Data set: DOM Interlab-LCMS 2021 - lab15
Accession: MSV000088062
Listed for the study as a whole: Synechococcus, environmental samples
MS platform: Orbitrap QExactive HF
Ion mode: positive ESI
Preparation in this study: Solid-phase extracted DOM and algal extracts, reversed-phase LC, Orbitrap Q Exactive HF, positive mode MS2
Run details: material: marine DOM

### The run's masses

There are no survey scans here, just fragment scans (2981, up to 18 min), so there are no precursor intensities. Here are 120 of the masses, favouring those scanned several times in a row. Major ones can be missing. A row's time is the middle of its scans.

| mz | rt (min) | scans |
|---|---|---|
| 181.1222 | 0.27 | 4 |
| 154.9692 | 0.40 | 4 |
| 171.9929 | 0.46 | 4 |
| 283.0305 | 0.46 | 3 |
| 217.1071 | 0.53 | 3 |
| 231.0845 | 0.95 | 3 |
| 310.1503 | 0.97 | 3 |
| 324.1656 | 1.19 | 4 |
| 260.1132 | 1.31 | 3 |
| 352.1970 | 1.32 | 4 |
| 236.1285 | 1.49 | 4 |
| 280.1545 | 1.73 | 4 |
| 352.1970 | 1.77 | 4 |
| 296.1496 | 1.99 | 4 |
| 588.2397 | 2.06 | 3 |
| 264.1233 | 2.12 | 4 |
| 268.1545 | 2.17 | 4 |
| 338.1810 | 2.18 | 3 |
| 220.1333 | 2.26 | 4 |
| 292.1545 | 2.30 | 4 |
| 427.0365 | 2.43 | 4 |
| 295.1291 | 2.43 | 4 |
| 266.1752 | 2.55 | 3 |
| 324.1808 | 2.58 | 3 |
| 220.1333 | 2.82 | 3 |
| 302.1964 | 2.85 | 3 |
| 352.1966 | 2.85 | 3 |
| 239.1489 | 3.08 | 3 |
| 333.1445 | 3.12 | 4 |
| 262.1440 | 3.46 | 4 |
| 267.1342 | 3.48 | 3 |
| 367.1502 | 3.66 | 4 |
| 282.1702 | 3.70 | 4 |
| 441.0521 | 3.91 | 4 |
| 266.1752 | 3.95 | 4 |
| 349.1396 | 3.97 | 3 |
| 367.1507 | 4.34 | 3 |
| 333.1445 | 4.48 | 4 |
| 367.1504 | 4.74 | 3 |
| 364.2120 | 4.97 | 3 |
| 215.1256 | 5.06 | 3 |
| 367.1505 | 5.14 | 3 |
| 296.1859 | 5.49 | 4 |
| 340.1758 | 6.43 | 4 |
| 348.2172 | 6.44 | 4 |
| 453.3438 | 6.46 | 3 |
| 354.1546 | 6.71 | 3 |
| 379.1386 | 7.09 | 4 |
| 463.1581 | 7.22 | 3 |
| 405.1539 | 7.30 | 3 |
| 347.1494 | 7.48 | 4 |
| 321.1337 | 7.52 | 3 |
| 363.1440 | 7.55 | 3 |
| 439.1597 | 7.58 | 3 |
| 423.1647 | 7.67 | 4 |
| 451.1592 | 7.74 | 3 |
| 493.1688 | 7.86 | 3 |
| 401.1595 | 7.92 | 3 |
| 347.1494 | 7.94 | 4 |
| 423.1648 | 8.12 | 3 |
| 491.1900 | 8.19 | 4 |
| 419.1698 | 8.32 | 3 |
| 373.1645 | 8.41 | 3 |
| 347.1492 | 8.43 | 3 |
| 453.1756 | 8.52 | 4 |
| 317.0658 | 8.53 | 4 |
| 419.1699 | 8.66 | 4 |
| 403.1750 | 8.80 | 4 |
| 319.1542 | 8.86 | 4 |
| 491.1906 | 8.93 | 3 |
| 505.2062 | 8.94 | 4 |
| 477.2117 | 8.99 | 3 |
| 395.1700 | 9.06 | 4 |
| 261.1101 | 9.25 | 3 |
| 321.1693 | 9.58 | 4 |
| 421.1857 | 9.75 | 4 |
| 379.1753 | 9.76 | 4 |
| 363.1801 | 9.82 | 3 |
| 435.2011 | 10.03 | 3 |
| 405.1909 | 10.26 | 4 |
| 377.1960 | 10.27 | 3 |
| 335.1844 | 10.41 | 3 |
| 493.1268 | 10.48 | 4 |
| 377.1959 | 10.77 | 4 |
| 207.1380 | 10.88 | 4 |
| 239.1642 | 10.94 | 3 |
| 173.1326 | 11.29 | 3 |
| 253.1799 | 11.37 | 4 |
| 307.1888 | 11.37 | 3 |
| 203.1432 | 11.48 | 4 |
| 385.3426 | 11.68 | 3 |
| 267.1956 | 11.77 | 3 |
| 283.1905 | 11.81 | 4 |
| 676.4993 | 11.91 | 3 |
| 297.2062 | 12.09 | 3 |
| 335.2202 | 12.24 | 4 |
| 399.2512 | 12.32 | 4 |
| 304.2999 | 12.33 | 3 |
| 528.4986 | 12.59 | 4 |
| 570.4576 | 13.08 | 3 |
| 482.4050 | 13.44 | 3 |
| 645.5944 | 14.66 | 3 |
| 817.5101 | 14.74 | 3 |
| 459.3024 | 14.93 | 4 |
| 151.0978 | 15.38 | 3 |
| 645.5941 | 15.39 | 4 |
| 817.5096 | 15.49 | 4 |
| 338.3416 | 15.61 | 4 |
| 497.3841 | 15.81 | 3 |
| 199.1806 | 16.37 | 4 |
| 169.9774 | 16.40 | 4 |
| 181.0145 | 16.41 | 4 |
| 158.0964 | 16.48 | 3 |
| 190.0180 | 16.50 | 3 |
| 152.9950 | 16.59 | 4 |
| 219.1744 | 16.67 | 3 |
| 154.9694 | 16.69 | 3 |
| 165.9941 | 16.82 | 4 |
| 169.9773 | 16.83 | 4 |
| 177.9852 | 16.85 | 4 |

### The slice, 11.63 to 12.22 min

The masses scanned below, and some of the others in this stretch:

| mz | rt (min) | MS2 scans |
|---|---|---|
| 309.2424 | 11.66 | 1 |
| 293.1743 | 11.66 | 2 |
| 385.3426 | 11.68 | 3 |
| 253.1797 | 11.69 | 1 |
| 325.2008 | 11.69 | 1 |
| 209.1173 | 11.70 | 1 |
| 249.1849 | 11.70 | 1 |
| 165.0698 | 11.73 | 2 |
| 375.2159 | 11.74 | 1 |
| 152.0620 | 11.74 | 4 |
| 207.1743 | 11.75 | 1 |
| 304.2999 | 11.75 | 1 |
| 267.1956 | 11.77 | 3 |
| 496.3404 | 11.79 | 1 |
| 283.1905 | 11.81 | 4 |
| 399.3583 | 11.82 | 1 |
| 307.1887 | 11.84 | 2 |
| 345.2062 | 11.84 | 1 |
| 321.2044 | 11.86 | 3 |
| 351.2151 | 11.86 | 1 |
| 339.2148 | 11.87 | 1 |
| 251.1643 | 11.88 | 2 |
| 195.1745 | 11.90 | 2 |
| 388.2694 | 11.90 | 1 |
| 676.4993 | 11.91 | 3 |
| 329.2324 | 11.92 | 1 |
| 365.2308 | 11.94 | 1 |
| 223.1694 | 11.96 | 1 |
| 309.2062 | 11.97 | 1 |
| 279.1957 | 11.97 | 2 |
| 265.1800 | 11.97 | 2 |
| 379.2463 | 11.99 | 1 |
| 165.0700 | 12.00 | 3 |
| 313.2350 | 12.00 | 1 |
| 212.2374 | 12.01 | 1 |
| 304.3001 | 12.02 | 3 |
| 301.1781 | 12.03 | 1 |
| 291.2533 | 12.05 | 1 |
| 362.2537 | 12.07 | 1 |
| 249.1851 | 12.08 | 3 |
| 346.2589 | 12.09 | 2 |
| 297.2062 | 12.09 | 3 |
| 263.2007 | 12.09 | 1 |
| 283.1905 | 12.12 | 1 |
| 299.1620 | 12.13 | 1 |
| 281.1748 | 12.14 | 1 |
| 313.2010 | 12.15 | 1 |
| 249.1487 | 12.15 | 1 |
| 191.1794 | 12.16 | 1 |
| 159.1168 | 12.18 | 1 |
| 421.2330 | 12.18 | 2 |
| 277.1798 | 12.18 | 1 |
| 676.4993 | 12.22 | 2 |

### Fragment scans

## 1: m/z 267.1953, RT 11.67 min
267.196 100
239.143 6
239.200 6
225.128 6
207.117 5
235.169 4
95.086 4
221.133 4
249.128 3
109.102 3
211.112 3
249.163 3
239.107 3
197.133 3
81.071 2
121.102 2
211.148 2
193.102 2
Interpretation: The ion is C16H27O3+.

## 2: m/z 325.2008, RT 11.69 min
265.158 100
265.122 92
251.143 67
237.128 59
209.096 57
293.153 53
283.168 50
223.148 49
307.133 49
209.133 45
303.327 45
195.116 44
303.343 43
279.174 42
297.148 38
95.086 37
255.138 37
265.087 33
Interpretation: Tentative composition C18H29O5+. The call may need more than this one scan.

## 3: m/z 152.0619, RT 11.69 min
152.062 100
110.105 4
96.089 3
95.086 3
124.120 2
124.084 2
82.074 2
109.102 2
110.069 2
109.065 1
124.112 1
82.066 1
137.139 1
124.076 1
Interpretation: Formula: undetermined. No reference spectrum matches.

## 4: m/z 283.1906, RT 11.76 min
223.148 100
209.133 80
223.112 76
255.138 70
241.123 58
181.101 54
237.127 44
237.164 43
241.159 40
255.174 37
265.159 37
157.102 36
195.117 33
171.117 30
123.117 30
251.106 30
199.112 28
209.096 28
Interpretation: Tentative composition C16H27O4+. This ion alone may not settle the call.

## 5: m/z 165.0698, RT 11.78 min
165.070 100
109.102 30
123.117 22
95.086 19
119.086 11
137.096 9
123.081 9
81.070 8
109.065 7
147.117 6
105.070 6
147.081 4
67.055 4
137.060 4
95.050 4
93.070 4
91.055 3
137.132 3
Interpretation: Tentative composition C13H9+. May be an in-source fragment.

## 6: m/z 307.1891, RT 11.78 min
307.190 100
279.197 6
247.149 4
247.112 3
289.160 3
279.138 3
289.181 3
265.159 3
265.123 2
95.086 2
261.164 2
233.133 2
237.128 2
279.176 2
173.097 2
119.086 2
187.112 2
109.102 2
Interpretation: Precursor loses H2O to 289.181. Fragments with one fitting formula: 119.086 C9H11+, 109.102 C8H13+, 95.086 C7H11+. Formula: undetermined. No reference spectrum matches.

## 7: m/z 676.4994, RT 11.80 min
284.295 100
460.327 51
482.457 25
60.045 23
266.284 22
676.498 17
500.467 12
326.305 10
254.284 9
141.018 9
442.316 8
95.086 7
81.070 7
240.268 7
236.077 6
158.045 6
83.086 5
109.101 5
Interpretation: C36H70NO10+; most likely C36H69NO10 as [M+H]+. No structure assigned.
Annotated peaks:
  60.045 C2H6NO+
  81.070 C6H9+
  83.086 C6H11+
  95.086 C7H11+
  109.101 C8H13+
  141.018 C6H5O4+
  158.045 C6H8NO4+
  236.077 C8H14NO7+
  254.284 C17H36N+
  266.284 C18H36N+
  284.295 C18H38NO+
  326.305 C20H40NO2+
  460.327 C24H46NO7+
  482.457 C30H60NO3+
  500.467 C30H62NO4+
  676.498 C36H70NO10+ (precursor)

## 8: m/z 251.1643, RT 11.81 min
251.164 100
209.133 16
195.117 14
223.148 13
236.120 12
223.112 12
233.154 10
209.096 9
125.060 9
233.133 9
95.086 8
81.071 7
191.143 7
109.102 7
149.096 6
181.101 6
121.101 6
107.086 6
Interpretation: C15H23O3+; most likely C15H22O3 as [M+H]+. No structure assigned.
Annotated peaks:
  81.071 C6H9+
  95.086 C7H11+
  107.086 C8H11+
  109.102 C8H13+
  121.101 C9H13+
  125.060 C7H9O2+
  149.096 C10H13O+
  181.101 C14H13+
  191.143 C13H19O+ (loss of C2H4O2)
  233.154 C15H21O2+ (loss of H2O)
  251.164 C15H23O3+ (precursor)

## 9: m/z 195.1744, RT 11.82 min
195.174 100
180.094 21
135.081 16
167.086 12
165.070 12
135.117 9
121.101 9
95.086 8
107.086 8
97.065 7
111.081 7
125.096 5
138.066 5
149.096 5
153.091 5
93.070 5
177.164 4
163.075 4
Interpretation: The ion is C13H23O+.

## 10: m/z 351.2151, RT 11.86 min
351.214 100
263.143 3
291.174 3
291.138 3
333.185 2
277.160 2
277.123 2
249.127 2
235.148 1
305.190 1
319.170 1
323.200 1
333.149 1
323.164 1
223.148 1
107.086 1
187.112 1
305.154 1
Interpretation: Likely calcium adduct ion: CaC18H35N2S+.

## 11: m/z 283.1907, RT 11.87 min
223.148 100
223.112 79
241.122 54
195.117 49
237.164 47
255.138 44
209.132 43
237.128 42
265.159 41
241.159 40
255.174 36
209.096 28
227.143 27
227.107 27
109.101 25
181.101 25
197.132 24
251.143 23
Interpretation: Tentative composition C16H27O4+. This ion alone may not settle the call.

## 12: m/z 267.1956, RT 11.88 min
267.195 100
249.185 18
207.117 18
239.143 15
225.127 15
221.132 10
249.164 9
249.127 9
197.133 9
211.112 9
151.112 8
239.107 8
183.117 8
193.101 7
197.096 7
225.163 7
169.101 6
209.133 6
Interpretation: C16H27O3+; most likely C16H26O3 as [M+H]+. No structure assigned.

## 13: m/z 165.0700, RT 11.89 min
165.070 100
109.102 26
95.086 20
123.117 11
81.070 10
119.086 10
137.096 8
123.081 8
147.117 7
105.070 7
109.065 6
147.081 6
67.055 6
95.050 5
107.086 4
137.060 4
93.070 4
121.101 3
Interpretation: Tentative composition C13H9+. May be an in-source fragment.

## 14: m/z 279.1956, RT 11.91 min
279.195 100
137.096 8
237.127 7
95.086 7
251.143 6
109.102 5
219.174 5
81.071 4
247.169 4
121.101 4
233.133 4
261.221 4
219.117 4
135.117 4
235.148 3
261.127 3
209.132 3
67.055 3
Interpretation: Tentative composition C17H27O3+.
Annotated peaks:
  67.055 C5H7+
  81.071 C6H9+
  95.086 C7H11+
  109.102 C8H13+
  121.101 C9H13+
  135.117 C10H15+
  137.096 C9H13O+
  209.132 C16H17+
  219.174 C15H23O+ (loss of C2H4O2)
  247.169 C16H23O2+ (loss of CH4O)
  279.195 C17H27O3+ (precursor)

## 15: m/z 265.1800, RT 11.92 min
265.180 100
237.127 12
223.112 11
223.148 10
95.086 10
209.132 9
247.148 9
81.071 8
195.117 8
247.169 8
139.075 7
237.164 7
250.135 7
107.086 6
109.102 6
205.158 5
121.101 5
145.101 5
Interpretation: Tentative composition C16H25O3+. This scan alone may not settle the call.
Annotated peaks:
  81.071 C6H9+
  95.086 C7H11+
  107.086 C8H11+
  109.102 C8H13+
  121.101 C9H13+
  139.075 C8H11O2+
  145.101 C11H13+
  195.117 C15H15+
  247.169 C16H23O2+ (loss of H2O)
  265.180 C16H25O3+ (precursor)

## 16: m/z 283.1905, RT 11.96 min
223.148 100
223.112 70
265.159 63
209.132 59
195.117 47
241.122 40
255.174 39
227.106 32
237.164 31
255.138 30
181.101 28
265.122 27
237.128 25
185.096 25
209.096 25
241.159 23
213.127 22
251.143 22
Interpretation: The ion is C16H27O4+. This ion alone may not settle the call.

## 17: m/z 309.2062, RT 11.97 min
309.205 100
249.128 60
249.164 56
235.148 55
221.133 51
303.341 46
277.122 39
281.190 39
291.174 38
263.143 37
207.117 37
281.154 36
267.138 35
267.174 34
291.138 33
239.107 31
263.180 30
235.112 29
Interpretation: Tentative composition C18H29O4+. This ion alone may not settle the call.

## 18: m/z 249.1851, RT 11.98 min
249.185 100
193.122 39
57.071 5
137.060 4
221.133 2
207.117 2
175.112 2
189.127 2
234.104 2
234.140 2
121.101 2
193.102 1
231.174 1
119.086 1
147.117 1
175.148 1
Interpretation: The ion is C16H25O2+. This scan alone may not settle the call.
Annotated peaks:
  57.071 C4H9+
  121.101 C9H13+
  137.060 C8H9O2+
  175.112 C12H15O+ (loss of C4H10O)
  189.127 C13H17O+ (loss of C3H8O)
  193.122 C12H17O2+ (loss of C4H8)
  249.185 C16H25O2+ (precursor)

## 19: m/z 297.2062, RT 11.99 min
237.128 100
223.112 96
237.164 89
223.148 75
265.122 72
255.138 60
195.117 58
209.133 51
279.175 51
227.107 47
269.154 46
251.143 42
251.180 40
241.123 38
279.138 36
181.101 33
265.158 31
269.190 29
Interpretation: Tentative composition C17H29O4+. This ion alone may not settle the call.

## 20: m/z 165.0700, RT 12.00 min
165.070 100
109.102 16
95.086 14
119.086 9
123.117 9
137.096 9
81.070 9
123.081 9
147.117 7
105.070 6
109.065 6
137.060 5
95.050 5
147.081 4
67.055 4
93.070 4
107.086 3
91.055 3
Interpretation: Formula: undetermined. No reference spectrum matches.

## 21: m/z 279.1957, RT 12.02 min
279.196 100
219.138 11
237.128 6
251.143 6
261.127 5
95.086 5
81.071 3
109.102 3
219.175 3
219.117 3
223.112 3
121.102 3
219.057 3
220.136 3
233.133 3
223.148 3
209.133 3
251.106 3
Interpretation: Tentative composition C17H27O3+.

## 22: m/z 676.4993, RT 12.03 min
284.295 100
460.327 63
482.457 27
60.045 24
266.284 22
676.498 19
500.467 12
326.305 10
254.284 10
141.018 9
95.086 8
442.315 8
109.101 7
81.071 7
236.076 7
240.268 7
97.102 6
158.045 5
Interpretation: C36H70NO10+; most likely C36H69NO10 as [M+H]+. No structure assigned.
Annotated peaks:
  60.045 C2H6NO+
  81.071 C6H9+
  95.086 C7H11+
  97.102 C7H13+
  109.101 C8H13+
  141.018 C6H5O4+
  158.045 C6H8NO4+
  236.076 C8H14NO7+
  240.268 C16H34N+
  254.284 C17H36N+
  266.284 C18H36N+
  284.295 C18H38NO+
  326.305 C20H40NO2+
  460.327 C24H46NO7+
  482.457 C30H60NO3+
  500.467 C30H62NO4+
  676.498 C36H70NO10+ (precursor)

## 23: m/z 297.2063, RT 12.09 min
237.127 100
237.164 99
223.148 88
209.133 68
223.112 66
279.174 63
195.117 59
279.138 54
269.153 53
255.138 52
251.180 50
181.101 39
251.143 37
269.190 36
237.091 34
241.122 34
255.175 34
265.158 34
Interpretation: Tentative composition C17H29O4+. This ion alone may not settle the call.

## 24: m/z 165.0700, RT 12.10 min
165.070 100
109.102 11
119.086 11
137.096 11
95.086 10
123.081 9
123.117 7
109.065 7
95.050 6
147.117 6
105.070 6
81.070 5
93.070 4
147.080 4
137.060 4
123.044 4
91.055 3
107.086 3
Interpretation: Fragments with one fitting formula: 91.055 C7H7+. Possible markers: 91.055 (benzyl or tropylium). Formula: undetermined. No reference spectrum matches.

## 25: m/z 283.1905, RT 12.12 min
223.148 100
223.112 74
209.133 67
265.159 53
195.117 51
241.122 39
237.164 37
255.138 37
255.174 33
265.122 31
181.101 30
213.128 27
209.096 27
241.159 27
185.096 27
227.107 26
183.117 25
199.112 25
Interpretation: The ion is C16H27O4+. This ion alone may not settle the call.

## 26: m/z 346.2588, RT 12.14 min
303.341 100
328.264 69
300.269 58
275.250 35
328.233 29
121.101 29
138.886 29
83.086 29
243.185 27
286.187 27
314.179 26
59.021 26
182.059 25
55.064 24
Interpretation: Tentative composition C18H36NO5+. The call may need more than this one scan.

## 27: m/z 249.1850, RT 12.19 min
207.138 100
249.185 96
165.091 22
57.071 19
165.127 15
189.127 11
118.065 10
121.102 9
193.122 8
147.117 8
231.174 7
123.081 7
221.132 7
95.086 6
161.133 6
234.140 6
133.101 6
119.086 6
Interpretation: The ion is C16H25O2+.
Annotated peaks:
  57.071 C4H9+
  95.086 C7H11+
  119.086 C9H11+
  121.102 C9H13+
  123.081 C8H11O+
  133.101 C10H13+
  147.117 C11H15+
  161.133 C12H17+ (loss of C4H8O2)
  165.091 C10H13O2+ (loss of C6H12)
  165.127 C11H17O+ (loss of C5H8O)
  189.127 C13H17O+ (loss of C3H8O)
  193.122 C12H17O2+ (loss of C4H8)
  207.138 C13H19O2+ (loss of C3H6)
  231.174 C16H23O+ (loss of H2O)
  249.185 C16H25O2+ (precursor)

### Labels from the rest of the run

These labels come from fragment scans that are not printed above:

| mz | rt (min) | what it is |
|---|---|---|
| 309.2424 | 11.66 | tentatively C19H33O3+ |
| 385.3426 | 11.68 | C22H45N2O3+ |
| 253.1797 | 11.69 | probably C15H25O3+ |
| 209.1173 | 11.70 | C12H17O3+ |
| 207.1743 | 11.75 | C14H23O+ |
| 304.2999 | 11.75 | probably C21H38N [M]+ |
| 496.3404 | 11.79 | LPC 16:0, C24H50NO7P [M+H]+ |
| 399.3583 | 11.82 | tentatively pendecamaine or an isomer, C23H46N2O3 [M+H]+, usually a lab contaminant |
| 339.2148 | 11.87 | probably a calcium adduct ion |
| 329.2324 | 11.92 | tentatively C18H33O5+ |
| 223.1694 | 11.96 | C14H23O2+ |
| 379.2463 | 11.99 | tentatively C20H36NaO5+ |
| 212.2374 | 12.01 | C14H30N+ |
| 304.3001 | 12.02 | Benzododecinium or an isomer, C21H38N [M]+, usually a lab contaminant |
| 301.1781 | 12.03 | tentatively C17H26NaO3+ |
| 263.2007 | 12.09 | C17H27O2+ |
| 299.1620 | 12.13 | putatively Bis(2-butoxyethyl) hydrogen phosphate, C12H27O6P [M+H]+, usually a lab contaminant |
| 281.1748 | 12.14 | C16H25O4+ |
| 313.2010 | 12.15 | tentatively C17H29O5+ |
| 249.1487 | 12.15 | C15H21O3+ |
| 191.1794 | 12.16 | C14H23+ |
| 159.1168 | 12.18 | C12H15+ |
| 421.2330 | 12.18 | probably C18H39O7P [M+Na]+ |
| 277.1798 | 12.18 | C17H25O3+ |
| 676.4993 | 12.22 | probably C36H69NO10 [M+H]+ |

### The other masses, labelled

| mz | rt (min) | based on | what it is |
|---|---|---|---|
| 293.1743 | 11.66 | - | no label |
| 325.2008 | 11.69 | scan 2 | tentatively C18H29O5+ |
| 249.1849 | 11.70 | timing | probably [M+H-H2O]+ of the molecule that gives 267.1956 (C16H26O3) |
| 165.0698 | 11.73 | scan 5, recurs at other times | tentatively C13H9+ (perhaps background, or a peak's tail) |
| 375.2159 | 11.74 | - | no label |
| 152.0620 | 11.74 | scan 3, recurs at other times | no label (perhaps background, or a peak's tail) |
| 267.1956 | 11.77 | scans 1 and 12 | probably C16H26O3 [M+H]+ |
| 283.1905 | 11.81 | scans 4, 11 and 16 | tentatively C16H27O4+ |
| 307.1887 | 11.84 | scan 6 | no label |
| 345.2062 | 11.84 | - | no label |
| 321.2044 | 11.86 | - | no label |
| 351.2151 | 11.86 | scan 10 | probably a calcium adduct ion |
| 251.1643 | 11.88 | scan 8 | probably C15H22O3 [M+H]+ |
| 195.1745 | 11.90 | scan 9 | probably C13H23O+ |
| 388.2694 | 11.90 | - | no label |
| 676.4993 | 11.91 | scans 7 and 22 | probably C36H69NO10 [M+H]+ |
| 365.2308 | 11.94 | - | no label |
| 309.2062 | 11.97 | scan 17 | tentatively C18H29O4+ |
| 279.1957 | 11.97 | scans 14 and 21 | tentatively C17H27O3+ |
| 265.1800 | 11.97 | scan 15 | tentatively C16H25O3+ |
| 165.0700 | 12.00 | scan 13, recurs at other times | tentatively C13H9+ (perhaps background, or a peak's tail) |
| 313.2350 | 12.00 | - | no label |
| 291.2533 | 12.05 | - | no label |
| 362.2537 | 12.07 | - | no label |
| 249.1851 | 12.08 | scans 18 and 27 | probably C16H25O2+ |
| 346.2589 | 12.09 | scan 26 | tentatively C18H36NO5+ |
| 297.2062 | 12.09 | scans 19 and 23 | tentatively C17H29O4+ |
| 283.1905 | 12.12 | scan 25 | probably C16H27O4+ |

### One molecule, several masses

- At 11.77 min, 2 masses probably come from one molecule, C16H26O3: 267.1956 [M+H]+ and 249.1849 [M+H-H2O]+.